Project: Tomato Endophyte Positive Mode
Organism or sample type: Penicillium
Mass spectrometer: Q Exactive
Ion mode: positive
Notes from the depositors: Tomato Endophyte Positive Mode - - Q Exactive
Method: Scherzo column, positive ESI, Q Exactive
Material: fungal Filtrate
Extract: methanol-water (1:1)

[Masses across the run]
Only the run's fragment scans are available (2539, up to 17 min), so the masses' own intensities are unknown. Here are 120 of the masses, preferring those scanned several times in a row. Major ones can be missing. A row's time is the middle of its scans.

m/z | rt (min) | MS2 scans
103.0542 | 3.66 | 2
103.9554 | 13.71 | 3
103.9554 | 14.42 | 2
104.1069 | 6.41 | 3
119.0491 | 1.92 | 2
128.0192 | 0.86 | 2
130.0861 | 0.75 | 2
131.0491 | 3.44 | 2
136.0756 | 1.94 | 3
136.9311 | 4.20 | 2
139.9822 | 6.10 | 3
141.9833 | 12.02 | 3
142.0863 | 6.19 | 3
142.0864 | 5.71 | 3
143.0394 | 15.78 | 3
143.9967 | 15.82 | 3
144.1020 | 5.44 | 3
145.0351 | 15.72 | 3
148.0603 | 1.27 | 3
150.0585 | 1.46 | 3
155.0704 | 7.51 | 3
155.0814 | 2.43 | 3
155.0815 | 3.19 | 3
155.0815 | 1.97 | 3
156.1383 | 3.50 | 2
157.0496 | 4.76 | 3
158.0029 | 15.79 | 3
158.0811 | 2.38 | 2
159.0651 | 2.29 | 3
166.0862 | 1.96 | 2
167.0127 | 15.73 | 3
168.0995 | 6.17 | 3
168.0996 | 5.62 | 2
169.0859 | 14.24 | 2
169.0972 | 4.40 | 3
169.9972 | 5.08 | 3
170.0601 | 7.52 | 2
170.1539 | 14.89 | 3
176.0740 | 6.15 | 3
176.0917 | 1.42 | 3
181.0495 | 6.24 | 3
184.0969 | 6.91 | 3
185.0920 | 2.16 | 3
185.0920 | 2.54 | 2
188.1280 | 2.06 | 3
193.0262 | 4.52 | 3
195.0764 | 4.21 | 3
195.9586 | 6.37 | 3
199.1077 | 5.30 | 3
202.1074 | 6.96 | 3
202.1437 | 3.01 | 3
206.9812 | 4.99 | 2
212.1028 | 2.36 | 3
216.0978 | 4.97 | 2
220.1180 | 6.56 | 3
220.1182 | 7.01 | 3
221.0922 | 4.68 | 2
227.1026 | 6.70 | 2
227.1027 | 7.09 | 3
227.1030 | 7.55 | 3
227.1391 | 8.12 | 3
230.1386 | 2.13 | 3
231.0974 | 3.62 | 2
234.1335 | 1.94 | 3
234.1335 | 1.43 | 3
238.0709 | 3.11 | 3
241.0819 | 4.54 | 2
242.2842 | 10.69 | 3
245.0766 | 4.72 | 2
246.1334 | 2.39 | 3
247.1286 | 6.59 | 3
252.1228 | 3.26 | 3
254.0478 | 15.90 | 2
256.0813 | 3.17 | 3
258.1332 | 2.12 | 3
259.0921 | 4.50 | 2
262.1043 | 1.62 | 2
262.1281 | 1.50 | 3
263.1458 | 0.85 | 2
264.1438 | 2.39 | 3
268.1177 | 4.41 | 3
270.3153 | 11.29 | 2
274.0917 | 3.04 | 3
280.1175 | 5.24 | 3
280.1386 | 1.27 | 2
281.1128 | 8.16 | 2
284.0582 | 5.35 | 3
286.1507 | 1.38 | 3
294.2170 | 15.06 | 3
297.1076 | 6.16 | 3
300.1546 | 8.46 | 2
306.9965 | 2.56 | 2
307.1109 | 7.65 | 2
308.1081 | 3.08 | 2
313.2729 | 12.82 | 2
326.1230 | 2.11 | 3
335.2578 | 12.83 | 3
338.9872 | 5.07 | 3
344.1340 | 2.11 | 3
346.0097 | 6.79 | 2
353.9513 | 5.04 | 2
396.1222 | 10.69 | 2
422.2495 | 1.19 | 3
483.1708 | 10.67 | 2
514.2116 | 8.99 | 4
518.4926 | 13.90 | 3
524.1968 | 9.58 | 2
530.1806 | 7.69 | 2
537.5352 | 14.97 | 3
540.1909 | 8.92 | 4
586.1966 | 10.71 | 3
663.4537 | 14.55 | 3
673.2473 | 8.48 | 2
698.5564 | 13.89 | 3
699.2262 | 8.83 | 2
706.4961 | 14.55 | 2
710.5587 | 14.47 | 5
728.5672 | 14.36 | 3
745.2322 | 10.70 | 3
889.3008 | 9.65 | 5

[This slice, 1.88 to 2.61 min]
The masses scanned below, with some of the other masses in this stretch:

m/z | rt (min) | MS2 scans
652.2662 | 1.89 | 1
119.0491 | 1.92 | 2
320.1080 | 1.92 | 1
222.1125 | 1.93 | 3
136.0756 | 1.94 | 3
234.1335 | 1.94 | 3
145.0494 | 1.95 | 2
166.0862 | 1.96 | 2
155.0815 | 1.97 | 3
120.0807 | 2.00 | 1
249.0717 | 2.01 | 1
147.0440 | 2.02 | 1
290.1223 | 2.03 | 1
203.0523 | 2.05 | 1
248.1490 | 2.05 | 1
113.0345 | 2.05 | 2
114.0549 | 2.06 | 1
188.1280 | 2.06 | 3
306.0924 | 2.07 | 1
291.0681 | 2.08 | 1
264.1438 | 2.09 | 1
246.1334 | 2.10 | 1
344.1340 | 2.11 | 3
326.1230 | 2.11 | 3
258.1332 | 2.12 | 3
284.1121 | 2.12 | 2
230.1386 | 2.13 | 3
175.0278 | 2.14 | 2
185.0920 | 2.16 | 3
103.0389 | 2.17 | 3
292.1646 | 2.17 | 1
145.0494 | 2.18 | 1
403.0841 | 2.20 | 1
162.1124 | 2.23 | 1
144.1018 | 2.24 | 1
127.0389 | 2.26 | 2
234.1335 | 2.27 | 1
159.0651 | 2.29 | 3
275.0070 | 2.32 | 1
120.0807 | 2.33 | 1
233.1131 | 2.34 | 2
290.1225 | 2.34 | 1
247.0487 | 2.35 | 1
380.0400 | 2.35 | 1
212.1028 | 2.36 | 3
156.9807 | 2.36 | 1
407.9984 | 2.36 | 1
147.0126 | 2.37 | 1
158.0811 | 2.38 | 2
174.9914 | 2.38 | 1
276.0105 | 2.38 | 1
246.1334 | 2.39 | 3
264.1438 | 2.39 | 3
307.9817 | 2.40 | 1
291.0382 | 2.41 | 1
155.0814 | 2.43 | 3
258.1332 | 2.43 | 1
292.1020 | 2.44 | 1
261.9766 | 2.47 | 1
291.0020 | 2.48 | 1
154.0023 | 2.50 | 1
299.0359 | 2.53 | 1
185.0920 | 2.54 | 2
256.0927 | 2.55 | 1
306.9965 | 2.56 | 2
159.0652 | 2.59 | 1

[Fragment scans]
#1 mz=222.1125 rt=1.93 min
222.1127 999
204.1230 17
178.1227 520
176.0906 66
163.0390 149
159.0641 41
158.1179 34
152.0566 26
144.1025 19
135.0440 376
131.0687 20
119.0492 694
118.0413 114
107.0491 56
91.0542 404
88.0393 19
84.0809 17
Ion formula C12H16NO3+; adduct and structure open.
Annotated peaks:
- 91.0542 C7H7+
- 107.0491 C7H7O+
- 118.0413 C8H6O+•
- 119.0492 C8H7O+
- 135.0440 C8H7O2+ loss of C4H9NO
- 163.0390 C9H7O3+ loss of C3H9N
- 178.1227 C11H16NO+ loss of CO2
- 222.1127 C12H16NO3+ precursor

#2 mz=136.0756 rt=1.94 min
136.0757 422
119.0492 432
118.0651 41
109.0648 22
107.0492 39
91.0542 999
Ion formula C8H10NO+; adduct and structure open. Possibly formed in the source.
Annotated peaks:
- 91.0542 C7H7+ loss of CH3NO
- 118.0651 C8H8N+ loss of H2O
- 119.0492 C8H7O+ loss of NH3
- 136.0757 C8H10NO+ precursor

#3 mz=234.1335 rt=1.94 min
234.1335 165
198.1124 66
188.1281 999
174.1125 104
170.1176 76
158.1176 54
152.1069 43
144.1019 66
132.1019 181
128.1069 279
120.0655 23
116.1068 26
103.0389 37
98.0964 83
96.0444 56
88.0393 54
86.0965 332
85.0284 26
Likely formula C10H19NO5 ([M+H]+, ion C10H20NO5+). Likely class: Carboxylic acids and derivatives.
Annotated peaks:
- 86.0965 C5H12N+
- 88.0393 C3H6NO2+
- 96.0444 C5H6NO+
- 98.0964 C6H12N+
- 128.1069 C7H14NO+
- 132.1019 C6H14NO2+
- 144.1019 C7H14NO2+ loss of C3H6O3
- 152.1069 C9H14NO+
- 158.1176 C8H16NO2+ loss of C2H4O3
- 170.1176 C9H16NO2+ loss of CH2O2 + H2O
- 174.1125 C8H16NO3+ loss of C2H4O2
- 188.1281 C9H18NO3+ loss of CH2O2
- 198.1124 C10H16NO3+ loss of 2 H2O
- 234.1335 C10H20NO5+ precursor
Ranked candidates for C10H19NO5 [M+H]+:
- CC(C)CC(NCC(O)CC(=O)O)C(=O)O (in silico), p=16%
- CC(C)CC(NCCC(O)C(=O)O)C(=O)O, p=11%
- something else, p=73%

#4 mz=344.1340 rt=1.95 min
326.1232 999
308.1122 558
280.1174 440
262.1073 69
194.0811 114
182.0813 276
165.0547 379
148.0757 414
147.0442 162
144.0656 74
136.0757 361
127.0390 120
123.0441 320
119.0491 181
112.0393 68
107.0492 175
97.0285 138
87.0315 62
Likely formula C15H21NO8 ([M+H]+, ion C15H22NO8+).
Annotated peaks:
- 97.0285 C5H5O2+
- 107.0492 C7H7O+
- 112.0393 C5H6NO2+
- 119.0491 C8H7O+
- 123.0441 C7H7O2+
- 127.0390 C6H7O3+
- 136.0757 C8H10NO+
- 144.0656 C6H10NO3+
- 147.0442 C9H7O2+
- 148.0757 C9H10NO+
- 165.0547 C9H9O3+
- 182.0813 C9H12NO3+
- 194.0811 C10H12NO3+
- 262.1073 C14H16NO4+
- 280.1174 C14H18NO5+ loss of CH2O2 + H2O
- 308.1122 C15H18NO6+ loss of 2 H2O
- 326.1232 C15H20NO7+ loss of H2O
Ranked candidates for C15H21NO8 [M+H]+:
- N-(1-deoxy-fructopyranos-1-yl)-tyrosine betaine, O=C(O)C(Cc1ccc(O)cc1)NCC1(O)OCC(O)C(O)C1O, p=18%
- N-Fructosyl tyrosine, O=C(O)C(Cc1ccc(O)cc1)NCC1(O)OC(CO)C(O)C1O, p=17%
- O=C(O)C(Cc1ccc(O)cc1)NCC(=O)C(O)C(O)C(O)CO, p=3%
- something else, p=62%

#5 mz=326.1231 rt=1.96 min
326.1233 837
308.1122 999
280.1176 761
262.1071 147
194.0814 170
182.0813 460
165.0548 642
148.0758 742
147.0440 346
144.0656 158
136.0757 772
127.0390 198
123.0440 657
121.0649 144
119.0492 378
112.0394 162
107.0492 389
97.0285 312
Elutes with scan 4, and together they fit one molecule, C15H21NO8, as [M+H]+ there and [M+H-H2O]+ here. The ion is then C15H20NO7+.
Annotated peaks:
- 97.0285 C5H5O2+
- 107.0492 C7H7O+
- 112.0394 C5H6NO2+
- 119.0492 C8H7O+
- 121.0649 C8H9O+
- 123.0440 C7H7O2+
- 127.0390 C6H7O3+
- 136.0757 C8H10NO+
- 144.0656 C6H10NO3+
- 147.0440 C9H7O2+
- 148.0758 C9H10NO+
- 165.0548 C9H9O3+
- 182.0813 C9H12NO3+
- 194.0814 C10H12NO3+
- 262.1071 C14H16NO4+ loss of CH2O2 + H2O
- 280.1176 C14H18NO5+ loss of CH2O2
- 308.1122 C15H18NO6+ loss of H2O
- 326.1233 C15H20NO7+ precursor

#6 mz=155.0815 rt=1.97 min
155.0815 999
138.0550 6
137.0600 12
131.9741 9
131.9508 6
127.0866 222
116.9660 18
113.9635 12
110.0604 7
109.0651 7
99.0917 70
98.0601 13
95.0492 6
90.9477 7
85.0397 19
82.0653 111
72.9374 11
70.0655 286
[M+H]+ of C7H10N2O2: Cyclo-prolylglycine, O=C1NCC(=O)N2CCCC12, or an isomer much like it. Likely class: Carboxylic acids and derivatives.
Annotated peaks:
- 70.0655 C4H8N+ loss of C3H3NO2
- 82.0653 C5H8N+ loss of C2H3NO2
- 85.0397 C3H5N2O+ loss of C4H6O
- 98.0601 C5H8NO+ loss of C2H3NO
- 99.0917 C5H11N2+ loss of C2O2
- 127.0866 C6H11N2O+ loss of CO
- 155.0815 C7H11N2O2+ precursor

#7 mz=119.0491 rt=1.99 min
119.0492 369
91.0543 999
Ion formula C8H7O+; adduct and structure open. A better scan would help confirm this.
Annotated peaks:
- 91.0543 C7H7+ loss of CO
- 119.0492 C8H7O+ precursor
Ranked candidates for C8H8O2 [M+H-H2O]+:
- Phenylacetic acid, O=C(O)Cc1ccccc1, p=46%
- something else, p=54%

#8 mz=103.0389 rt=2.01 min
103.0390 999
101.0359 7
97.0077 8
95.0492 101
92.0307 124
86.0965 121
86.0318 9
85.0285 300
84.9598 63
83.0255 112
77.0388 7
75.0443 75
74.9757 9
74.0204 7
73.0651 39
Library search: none. No confident formula. Precursor loses H2O to 85.0285, CO to 75.0443. By mass alone: 85.0285 C4H5O2+, 75.0443 C3H7O2+.

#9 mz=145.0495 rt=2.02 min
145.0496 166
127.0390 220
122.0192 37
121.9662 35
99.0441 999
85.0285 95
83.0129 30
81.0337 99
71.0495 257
Ion formula C6H9O4+; adduct and structure open.
Annotated peaks:
- 71.0495 C4H7O+ loss of C2H2O3
- 81.0337 C5H5O+ loss of CH2O2 + H2O
- 85.0285 C4H5O2+ loss of C2H4O2
- 99.0441 C5H7O2+ loss of CH2O2
- 127.0390 C6H7O3+ loss of H2O
- 145.0496 C6H9O4+ precursor

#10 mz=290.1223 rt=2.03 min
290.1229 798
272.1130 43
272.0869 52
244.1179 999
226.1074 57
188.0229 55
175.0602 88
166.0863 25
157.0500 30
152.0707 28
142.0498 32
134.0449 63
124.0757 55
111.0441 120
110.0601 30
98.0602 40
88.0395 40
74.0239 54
Formula only (level 4): C12H19NO7, [M+H]+.
Annotated peaks:
- 74.0239 C2H4NO2+
- 111.0441 C6H7O2+
- 124.0757 C7H10NO+
- 134.0449 C4H8NO4+
- 175.0602 C7H11O5+
- 226.1074 C11H16NO4+ loss of CH2O2 + H2O
- 244.1179 C11H18NO5+ loss of CH2O2
- 272.1130 C12H18NO6+ loss of H2O
- 290.1229 C12H20NO7+ precursor

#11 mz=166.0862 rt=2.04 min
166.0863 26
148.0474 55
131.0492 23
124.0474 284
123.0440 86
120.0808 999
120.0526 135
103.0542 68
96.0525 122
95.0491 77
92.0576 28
Likely formula C9H11NO2 ([M+H]+, ion C9H12NO2+).
Annotated peaks:
- 95.0491 C6H7O+ loss of C3H5NO
- 103.0542 C8H7+ loss of CH5NO2
- 120.0808 C8H10N+ loss of CH2O2
- 123.0440 C7H7O2+ loss of C2H5N
- 166.0863 C9H12NO2+ precursor
Ranked candidates for C9H11NO2 [M+H]+:
- Phenylalanine, NC(Cc1ccccc1)C(=O)O, p=31%
- something else, p=69%

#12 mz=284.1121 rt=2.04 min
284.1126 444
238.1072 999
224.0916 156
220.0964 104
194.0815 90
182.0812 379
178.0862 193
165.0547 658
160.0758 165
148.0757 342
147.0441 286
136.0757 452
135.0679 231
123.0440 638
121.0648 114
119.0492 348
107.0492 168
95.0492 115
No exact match. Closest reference: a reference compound, O=C(O)C(Cc1ccc(O)cc1)NCC(O)C(O)CO ([M+H]+ 286.1285), shifted by -2.0157 (-H2). So [M+H]+ of C13H17NO6. Treat the relationship as a lead only.
Annotated peaks:
- 95.0492 C6H7O+
- 107.0492 C7H7O+
- 119.0492 C8H7O+
- 121.0648 C8H9O+
- 123.0440 C7H7O2+
- 135.0679 C8H9NO+•
- 136.0757 C8H10NO+
- 147.0441 C9H7O2+
- 148.0757 C9H10NO+
- 160.0758 C10H10NO+
- 165.0547 C9H9O3+
- 182.0812 C9H12NO3+
- 194.0815 C10H12NO3+ loss of C3H6O3
- 220.0964 C12H14NO3+ loss of CH2O2 + H2O
- 238.1072 C12H16NO4+ loss of CH2O2
- 284.1126 C13H18NO6+ precursor

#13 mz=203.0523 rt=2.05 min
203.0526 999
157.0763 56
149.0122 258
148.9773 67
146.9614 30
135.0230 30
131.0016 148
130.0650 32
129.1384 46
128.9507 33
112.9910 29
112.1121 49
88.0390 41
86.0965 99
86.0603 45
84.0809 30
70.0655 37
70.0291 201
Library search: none. No confident formula. By mass alone: 157.0763 C10H9N2+, 130.0650 C9H8N+.

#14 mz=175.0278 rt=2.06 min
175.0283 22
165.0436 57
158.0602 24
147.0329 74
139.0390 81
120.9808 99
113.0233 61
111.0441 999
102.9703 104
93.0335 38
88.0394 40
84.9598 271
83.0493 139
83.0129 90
Probably not a sample metabolite as such: calcium adduct ion, CaC5H11O4+.

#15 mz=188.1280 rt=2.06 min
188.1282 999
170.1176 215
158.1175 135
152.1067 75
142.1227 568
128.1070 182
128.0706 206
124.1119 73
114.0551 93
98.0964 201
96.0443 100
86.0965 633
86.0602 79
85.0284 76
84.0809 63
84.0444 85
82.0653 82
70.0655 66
Ion formula C9H18NO3+; adduct and structure open. Possibly formed in the source.
Annotated peaks:
- 70.0655 C4H8N+
- 82.0653 C5H8N+
- 84.0444 C4H6NO+
- 84.0809 C5H10N+
- 85.0284 C4H5O2+
- 86.0602 C4H8NO+
- 86.0965 C5H12N+
- 96.0443 C5H6NO+
- 98.0964 C6H12N+ loss of C3H6O3
- 114.0551 C5H8NO2+ loss of C4H10O
- 124.1119 C8H14N+ loss of CH2O2 + H2O
- 128.0706 C6H10NO2+ loss of C3H8O
- 128.1070 C7H14NO+ loss of C2H4O2
- 142.1227 C8H16NO+ loss of CH2O2
- 152.1067 C9H14NO+ loss of 2 H2O
- 158.1175 C8H16NO2+ loss of CH2O
- 170.1176 C9H16NO2+ loss of H2O
- 188.1282 C9H18NO3+ precursor

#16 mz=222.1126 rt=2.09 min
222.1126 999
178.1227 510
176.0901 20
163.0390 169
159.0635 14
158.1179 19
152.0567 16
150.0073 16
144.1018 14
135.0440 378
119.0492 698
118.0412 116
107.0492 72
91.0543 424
Ion formula C12H16NO3+; adduct and structure open.
Annotated peaks:
- 91.0543 C7H7+
- 107.0492 C7H7O+
- 118.0412 C8H6O+•
- 119.0492 C8H7O+
- 135.0440 C8H7O2+ loss of C4H9NO
- 163.0390 C9H7O3+ loss of C3H9N
- 178.1227 C11H16NO+ loss of CO2
- 222.1126 C12H16NO3+ precursor

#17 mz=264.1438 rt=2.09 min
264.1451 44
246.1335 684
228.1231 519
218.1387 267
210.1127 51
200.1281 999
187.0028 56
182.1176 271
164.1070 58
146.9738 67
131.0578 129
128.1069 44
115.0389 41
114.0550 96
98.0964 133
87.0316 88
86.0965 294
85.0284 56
Level 3: related to the [M+H]+ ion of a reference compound, CC(C)CC(NC(C=O)C(O)C(O)C(O)CO)C(=O)O, with -CH2O (-30.0106 Da). That gives C11H21NO6 ([M+H]+). The formula is firmer than the structure.
Annotated peaks:
- 85.0284 C4H5O2+
- 86.0965 C5H12N+
- 98.0964 C6H12N+
- 114.0550 C5H8NO2+
- 128.1069 C7H14NO+
- 164.1070 C10H14NO+
- 182.1176 C10H16NO2+
- 200.1281 C10H18NO3+ loss of CH2O2 + H2O
- 210.1127 C11H16NO3+ loss of 3 H2O
- 218.1387 C10H20NO4+ loss of CH2O2
- 228.1231 C11H18NO4+ loss of 2 H2O
- 246.1335 C11H20NO5+ loss of H2O
- 264.1451 C11H22NO6+ precursor

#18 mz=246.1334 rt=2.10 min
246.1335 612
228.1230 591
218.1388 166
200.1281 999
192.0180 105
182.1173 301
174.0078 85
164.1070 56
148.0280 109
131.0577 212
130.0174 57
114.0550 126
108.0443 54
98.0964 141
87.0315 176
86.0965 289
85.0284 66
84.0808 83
Elutes with scan 17, and together they fit one molecule, C11H21NO6, as [M+H]+ there and [M+H-H2O]+ here. So this ion is probably C11H20NO5+.
Annotated peaks:
- 84.0808 C5H10N+
- 85.0284 C4H5O2+
- 86.0965 C5H12N+
- 98.0964 C6H12N+
- 108.0443 C6H6NO+
- 114.0550 C5H8NO2+
- 164.1070 C10H14NO+
- 182.1173 C10H16NO2+ loss of CH2O2 + H2O
- 200.1281 C10H18NO3+ loss of CH2O2
- 218.1388 C10H20NO4+ loss of CO
- 228.1230 C11H18NO4+ loss of H2O
- 246.1335 C11H20NO5+ precursor

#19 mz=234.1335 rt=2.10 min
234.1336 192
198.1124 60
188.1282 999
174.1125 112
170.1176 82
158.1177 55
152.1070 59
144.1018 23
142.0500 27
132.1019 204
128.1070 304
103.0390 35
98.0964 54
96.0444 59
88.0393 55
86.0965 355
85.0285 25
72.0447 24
Likely formula C10H19NO5 ([M+H]+, ion C10H20NO5+). Likely class: Carboxylic acids and derivatives.
Annotated peaks:
- 86.0965 C5H12N+
- 88.0393 C3H6NO2+
- 96.0444 C5H6NO+
- 98.0964 C6H12N+
- 128.1070 C7H14NO+
- 132.1019 C6H14NO2+
- 152.1070 C9H14NO+
- 158.1177 C8H16NO2+ loss of C2H4O3
- 170.1176 C9H16NO2+ loss of CH2O2 + H2O
- 174.1125 C8H16NO3+ loss of C2H4O2
- 188.1282 C9H18NO3+ loss of CH2O2
- 198.1124 C10H16NO3+ loss of 2 H2O
- 234.1336 C10H20NO5+ precursor
Ranked candidates for C10H19NO5 [M+H]+:
- CC(C)CC(NCC(O)CC(=O)O)C(=O)O (in silico), p=16%
- CC(C)CC(NCCC(O)C(=O)O)C(=O)O, p=11%
- something else, p=73%

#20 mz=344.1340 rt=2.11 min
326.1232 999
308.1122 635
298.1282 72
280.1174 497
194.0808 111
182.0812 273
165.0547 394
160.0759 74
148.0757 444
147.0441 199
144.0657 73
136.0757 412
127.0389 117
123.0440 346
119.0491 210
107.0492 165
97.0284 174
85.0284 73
Likely formula C15H21NO8 ([M+H]+, ion C15H22NO8+).
Annotated peaks:
- 85.0284 C4H5O2+
- 97.0284 C5H5O2+
- 107.0492 C7H7O+
- 119.0491 C8H7O+
- 123.0440 C7H7O2+
- 127.0389 C6H7O3+
- 136.0757 C8H10NO+
- 144.0657 C6H10NO3+
- 147.0441 C9H7O2+
- 148.0757 C9H10NO+
- 160.0759 C10H10NO+
- 165.0547 C9H9O3+
- 182.0812 C9H12NO3+
- 194.0808 C10H12NO3+
- 280.1174 C14H18NO5+ loss of CH2O2 + H2O
- 298.1282 C14H20NO6+ loss of CH2O2
- 308.1122 C15H18NO6+ loss of 2 H2O
- 326.1232 C15H20NO7+ loss of H2O
Ranked candidates for C15H21NO8 [M+H]+:
- N-(1-deoxy-fructopyranos-1-yl)-tyrosine betaine, O=C(O)C(Cc1ccc(O)cc1)NCC1(O)OCC(O)C(O)C1O, p=18%
- N-Fructosyl tyrosine, O=C(O)C(Cc1ccc(O)cc1)NCC1(O)OC(CO)C(O)C1O, p=17%
- O=C(O)C(Cc1ccc(O)cc1)NCC(=O)C(O)C(O)C(O)CO, p=3%
- something else, p=62%

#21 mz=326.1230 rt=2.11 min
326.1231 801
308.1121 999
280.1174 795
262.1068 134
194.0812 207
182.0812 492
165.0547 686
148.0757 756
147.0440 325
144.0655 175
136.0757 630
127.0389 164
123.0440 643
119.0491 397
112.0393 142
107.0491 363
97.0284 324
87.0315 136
Elutes with scan 4, and together they fit one molecule, C15H21NO8, as [M+H]+ there and [M+H-H2O]+ here. So this ion is probably C15H20NO7+.
Annotated peaks:
- 97.0284 C5H5O2+
- 107.0491 C7H7O+
- 112.0393 C5H6NO2+
- 119.0491 C8H7O+
- 123.0440 C7H7O2+
- 127.0389 C6H7O3+
- 136.0757 C8H10NO+
- 144.0655 C6H10NO3+
- 147.0440 C9H7O2+
- 148.0757 C9H10NO+
- 165.0547 C9H9O3+
- 182.0812 C9H12NO3+
- 194.0812 C10H12NO3+
- 262.1068 C14H16NO4+ loss of CH2O2 + H2O
- 280.1174 C14H18NO5+ loss of CH2O2
- 308.1121 C15H18NO6+ loss of H2O
- 326.1231 C15H20NO7+ precursor

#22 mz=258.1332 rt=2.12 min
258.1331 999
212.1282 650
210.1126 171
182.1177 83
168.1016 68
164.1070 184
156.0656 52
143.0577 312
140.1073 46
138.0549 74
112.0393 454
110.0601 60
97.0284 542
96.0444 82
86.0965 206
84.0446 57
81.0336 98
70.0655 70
Ion formula C12H20NO5+; adduct and structure open.
Annotated peaks:
- 70.0655 C4H8N+
- 81.0336 C5H5O+
- 84.0446 C4H6NO+
- 86.0965 C5H12N+
- 96.0444 C5H6NO+
- 97.0284 C5H5O2+
- 110.0601 C6H8NO+
- 112.0393 C5H6NO2+
- 138.0549 C7H8NO2+
- 140.1073 C8H14NO+
- 156.0656 C7H10NO3+
- 164.1070 C10H14NO+ loss of C2H6O4
- 168.1016 C9H14NO2+ loss of C3H6O3
- 182.1177 C10H16NO2+ loss of C2H4O3
- 210.1126 C11H16NO3+ loss of CH4O2
- 212.1282 C11H18NO3+ loss of CH2O2
- 258.1331 C12H20NO5+ precursor

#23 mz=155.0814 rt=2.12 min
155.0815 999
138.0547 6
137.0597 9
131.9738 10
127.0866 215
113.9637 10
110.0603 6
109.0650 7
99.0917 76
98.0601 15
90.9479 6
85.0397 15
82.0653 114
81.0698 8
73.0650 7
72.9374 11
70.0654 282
[M+H]+ of C7H10N2O2: Cyclo-prolylglycine, O=C1NCC(=O)N2CCCC12, or an isomer much like it.
Annotated peaks:
- 70.0654 C4H8N+ loss of C3H3NO2
- 82.0653 C5H8N+ loss of C2H3NO2
- 85.0397 C3H5N2O+ loss of C4H6O
- 98.0601 C5H8NO+ loss of C2H3NO
- 99.0917 C5H11N2+ loss of C2O2
- 127.0866 C6H11N2O+ loss of CO
- 155.0815 C7H11N2O2+ precursor

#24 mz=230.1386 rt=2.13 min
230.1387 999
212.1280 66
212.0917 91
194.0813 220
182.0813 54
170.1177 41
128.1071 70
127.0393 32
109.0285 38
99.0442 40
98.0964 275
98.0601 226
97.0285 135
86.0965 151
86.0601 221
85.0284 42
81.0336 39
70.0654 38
Ion formula C11H20NO4+; adduct and structure open.
Annotated peaks:
- 70.0654 C4H8N+
- 81.0336 C5H5O+
- 85.0284 C4H5O2+
- 86.0601 C4H8NO+
- 86.0965 C5H12N+
- 97.0285 C5H5O2+
- 98.0601 C5H8NO+
- 98.0964 C6H12N+
- 99.0442 C5H7O2+
- 109.0285 C6H5O2+
- 127.0393 C6H7O3+
- 128.1071 C7H14NO+
- 170.1177 C9H16NO2+ loss of C2H4O2
- 182.0813 C9H12NO3+
- 212.1280 C11H18NO3+ loss of H2O
- 230.1387 C11H20NO4+ precursor

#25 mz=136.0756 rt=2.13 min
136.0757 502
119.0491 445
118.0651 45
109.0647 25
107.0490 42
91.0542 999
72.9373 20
Ion formula C8H10NO+; adduct and structure open. Possibly formed in the source.
Annotated peaks:
- 91.0542 C7H7+ loss of CH3NO
- 107.0490 C7H7O+ loss of CH3N
- 118.0651 C8H8N+ loss of H2O
- 119.0491 C8H7O+ loss of NH3
- 136.0757 C8H10NO+ precursor

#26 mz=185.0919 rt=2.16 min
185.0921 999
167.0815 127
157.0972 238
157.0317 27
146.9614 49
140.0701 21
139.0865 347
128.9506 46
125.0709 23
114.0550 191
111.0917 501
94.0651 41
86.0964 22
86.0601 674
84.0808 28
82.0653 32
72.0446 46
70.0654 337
Ion formula C8H13N2O3+; adduct and structure open. Likely class: Carboxylic acids and derivatives.
Annotated peaks:
- 70.0654 C4H8N+
- 72.0446 C3H6NO+
- 82.0653 C5H8N+
- 84.0808 C5H10N+
- 86.0601 C4H8NO+ loss of C4H5NO2
- 94.0651 C6H8N+ loss of C2H5NO3
- 111.0917 C6H11N2+ loss of C2H2O3
- 114.0550 C5H8NO2+ loss of C3H5NO
- 139.0865 C7H11N2O+ loss of CH2O2
- 157.0972 C7H13N2O2+ loss of CO
- 167.0815 C8H11N2O2+ loss of H2O
- 185.0921 C8H13N2O3+ precursor
Ranked candidates for C8H12N2O3 [M+H]+:
- S,R,R-cyclo(Ala, OHPro), CC1N=C(O)C2CC(O)CN2C1=O, p=19%
- O=C1NC(CO)C(=O)N2CCCC12, p=4%
- something else, p=77%

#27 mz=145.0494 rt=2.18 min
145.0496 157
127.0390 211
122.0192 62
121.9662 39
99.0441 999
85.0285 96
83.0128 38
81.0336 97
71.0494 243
Ion formula C6H9O4+; adduct and structure open.
Annotated peaks:
- 71.0494 C4H7O+ loss of C2H2O3
- 81.0336 C5H5O+ loss of CH2O2 + H2O
- 85.0285 C4H5O2+ loss of C2H4O2
- 99.0441 C5H7O2+ loss of CH2O2
- 127.0390 C6H7O3+ loss of H2O
- 145.0496 C6H9O4+ precursor

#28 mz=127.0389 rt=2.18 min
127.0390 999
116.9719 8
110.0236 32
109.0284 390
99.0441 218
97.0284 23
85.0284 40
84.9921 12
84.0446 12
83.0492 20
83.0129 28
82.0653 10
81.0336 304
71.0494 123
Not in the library, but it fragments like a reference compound (Cc1cc(O)c(C)o1) offset by +13.9793 = +O -H2. That gives C6H6O3 ([M+H]+). Reads as CH2 oxidized to a carbonyl. The scaffold is a hypothesis.
Annotated peaks:
- 71.0494 C4H7O+ loss of C2O2
- 81.0336 C5H5O+ loss of CH2O2
- 83.0129 C4H3O2+ loss of C2H4O
- 84.9921 C3HO3+ loss of C3H6
- 85.0284 C4H5O2+ loss of C2H2O
- 99.0441 C5H7O2+ loss of CO
- 109.0284 C6H5O2+ loss of H2O
- 127.0390 C6H7O3+ precursor

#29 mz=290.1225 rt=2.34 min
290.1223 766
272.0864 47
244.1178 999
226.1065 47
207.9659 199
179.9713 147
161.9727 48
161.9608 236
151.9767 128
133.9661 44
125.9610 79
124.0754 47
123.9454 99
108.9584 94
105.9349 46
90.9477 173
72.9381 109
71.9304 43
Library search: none. Tentative formulas, best first: C12H20NO7+ 0.35. Precursor loses CH2O2 to 244.1178.

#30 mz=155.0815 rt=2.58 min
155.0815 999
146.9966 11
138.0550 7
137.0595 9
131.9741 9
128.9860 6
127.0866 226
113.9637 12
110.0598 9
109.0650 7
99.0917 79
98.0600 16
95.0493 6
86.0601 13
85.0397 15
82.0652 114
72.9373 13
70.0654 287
[M+H]+ of C7H10N2O2: Cyclo-prolylglycine, O=C1NCC(=O)N2CCCC12, or an isomer much like it. Likely class: Carboxylic acids and derivatives.
Annotated peaks:
- 70.0654 C4H8N+ loss of C3H3NO2
- 82.0652 C5H8N+ loss of C2H3NO2
- 85.0397 C3H5N2O+ loss of C4H6O
- 86.0601 C4H8NO+ loss of C3H3NO
- 98.0600 C5H8NO+ loss of C2H3NO
- 99.0917 C5H11N2+ loss of C2O2
- 127.0866 C6H11N2O+ loss of CO
- 155.0815 C7H11N2O2+ precursor

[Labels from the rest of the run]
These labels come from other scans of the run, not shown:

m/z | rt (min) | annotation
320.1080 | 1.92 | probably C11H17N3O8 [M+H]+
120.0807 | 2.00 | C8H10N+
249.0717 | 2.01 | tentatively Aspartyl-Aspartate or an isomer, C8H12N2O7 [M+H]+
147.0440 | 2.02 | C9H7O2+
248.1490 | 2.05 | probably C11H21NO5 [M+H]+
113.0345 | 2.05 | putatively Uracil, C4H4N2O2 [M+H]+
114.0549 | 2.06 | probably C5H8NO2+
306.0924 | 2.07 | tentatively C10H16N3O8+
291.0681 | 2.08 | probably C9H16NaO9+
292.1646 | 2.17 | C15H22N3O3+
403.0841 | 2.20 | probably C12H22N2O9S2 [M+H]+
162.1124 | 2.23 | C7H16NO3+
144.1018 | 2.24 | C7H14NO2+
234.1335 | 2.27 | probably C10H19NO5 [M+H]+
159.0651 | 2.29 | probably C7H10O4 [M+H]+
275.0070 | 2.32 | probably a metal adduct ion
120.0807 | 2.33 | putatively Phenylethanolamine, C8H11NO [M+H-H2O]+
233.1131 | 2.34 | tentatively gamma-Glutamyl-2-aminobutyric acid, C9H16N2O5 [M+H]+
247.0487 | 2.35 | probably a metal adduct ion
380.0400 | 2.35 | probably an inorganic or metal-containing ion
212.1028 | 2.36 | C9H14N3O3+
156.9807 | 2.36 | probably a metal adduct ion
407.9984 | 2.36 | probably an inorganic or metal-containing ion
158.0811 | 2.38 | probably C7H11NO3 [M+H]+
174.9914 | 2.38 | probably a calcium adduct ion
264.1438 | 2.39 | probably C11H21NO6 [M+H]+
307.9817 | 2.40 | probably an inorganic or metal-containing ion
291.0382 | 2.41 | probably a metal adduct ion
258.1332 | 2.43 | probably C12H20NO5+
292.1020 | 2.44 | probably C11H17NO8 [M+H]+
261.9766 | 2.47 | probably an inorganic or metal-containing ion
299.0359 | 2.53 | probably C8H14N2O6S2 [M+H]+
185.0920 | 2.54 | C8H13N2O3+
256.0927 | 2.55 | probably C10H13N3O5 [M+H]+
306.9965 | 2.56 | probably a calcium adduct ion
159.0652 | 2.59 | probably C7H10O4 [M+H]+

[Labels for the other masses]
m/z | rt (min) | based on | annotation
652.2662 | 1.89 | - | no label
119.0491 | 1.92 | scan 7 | probably C8H7O+
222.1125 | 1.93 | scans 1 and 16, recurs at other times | C12H16NO3+ (perhaps background, or a peak's tail)
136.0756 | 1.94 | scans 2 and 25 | C8H10NO+
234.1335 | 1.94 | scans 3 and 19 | probably C10H19NO5 [M+H]+
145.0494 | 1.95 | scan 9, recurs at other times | C6H9O4+ (perhaps background, or a peak's tail)
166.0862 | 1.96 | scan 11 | probably C9H11NO2 [M+H]+
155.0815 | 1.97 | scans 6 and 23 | Cyclo-prolylglycine or an isomer, C7H10N2O2 [M+H]+
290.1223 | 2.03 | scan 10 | probably C12H19NO7 [M+H]+
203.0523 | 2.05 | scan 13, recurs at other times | no label (perhaps background, or a peak's tail)
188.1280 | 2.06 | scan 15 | C9H18NO3+
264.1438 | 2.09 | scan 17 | probably C11H21NO6 [M+H]+
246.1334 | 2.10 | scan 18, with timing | probably [M+H-H2O]+ of the molecule that gives 264.1438 (C11H21NO6)
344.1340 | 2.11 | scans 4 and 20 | probably C15H21NO8 [M+H]+
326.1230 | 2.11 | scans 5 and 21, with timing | probably [M+H-H2O]+ of the molecule that gives 344.1340 (C15H21NO8)
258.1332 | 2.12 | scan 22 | C12H20NO5+
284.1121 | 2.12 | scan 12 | probably C13H17NO6 [M+H]+
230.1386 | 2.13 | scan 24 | C11H20NO4+
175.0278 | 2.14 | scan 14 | probably a calcium adduct ion
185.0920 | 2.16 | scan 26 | C8H13N2O3+
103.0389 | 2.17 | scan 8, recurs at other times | no label (perhaps background, or a peak's tail)
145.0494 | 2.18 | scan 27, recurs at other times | C6H9O4+ (perhaps background, or a peak's tail)
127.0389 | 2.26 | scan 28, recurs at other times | probably C6H6O3 [M+H]+ (perhaps background, or a peak's tail)
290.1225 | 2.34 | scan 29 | no label
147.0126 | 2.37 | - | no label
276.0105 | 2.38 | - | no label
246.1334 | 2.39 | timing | probably [M+H-H2O]+ of the molecule that gives 264.1438 (C11H21NO6)
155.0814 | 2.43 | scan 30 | Cyclo-prolylglycine or an isomer, C7H10N2O2 [M+H]+
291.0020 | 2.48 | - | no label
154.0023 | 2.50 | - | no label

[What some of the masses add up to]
- At 2.09 min, 2 masses probably come from one molecule, C11H21NO6: 264.1438 [M+H]+ and 246.1334 [M+H-H2O]+.
- At 2.11 min, 2 masses probably come from one molecule, C15H21NO8: 344.1340 [M+H]+ and 326.1230 [M+H-H2O]+.
- At 2.39 min, 2 masses probably come from one molecule, C11H21NO6: 264.1438 [M+H]+ and 246.1334 [M+H-H2O]+.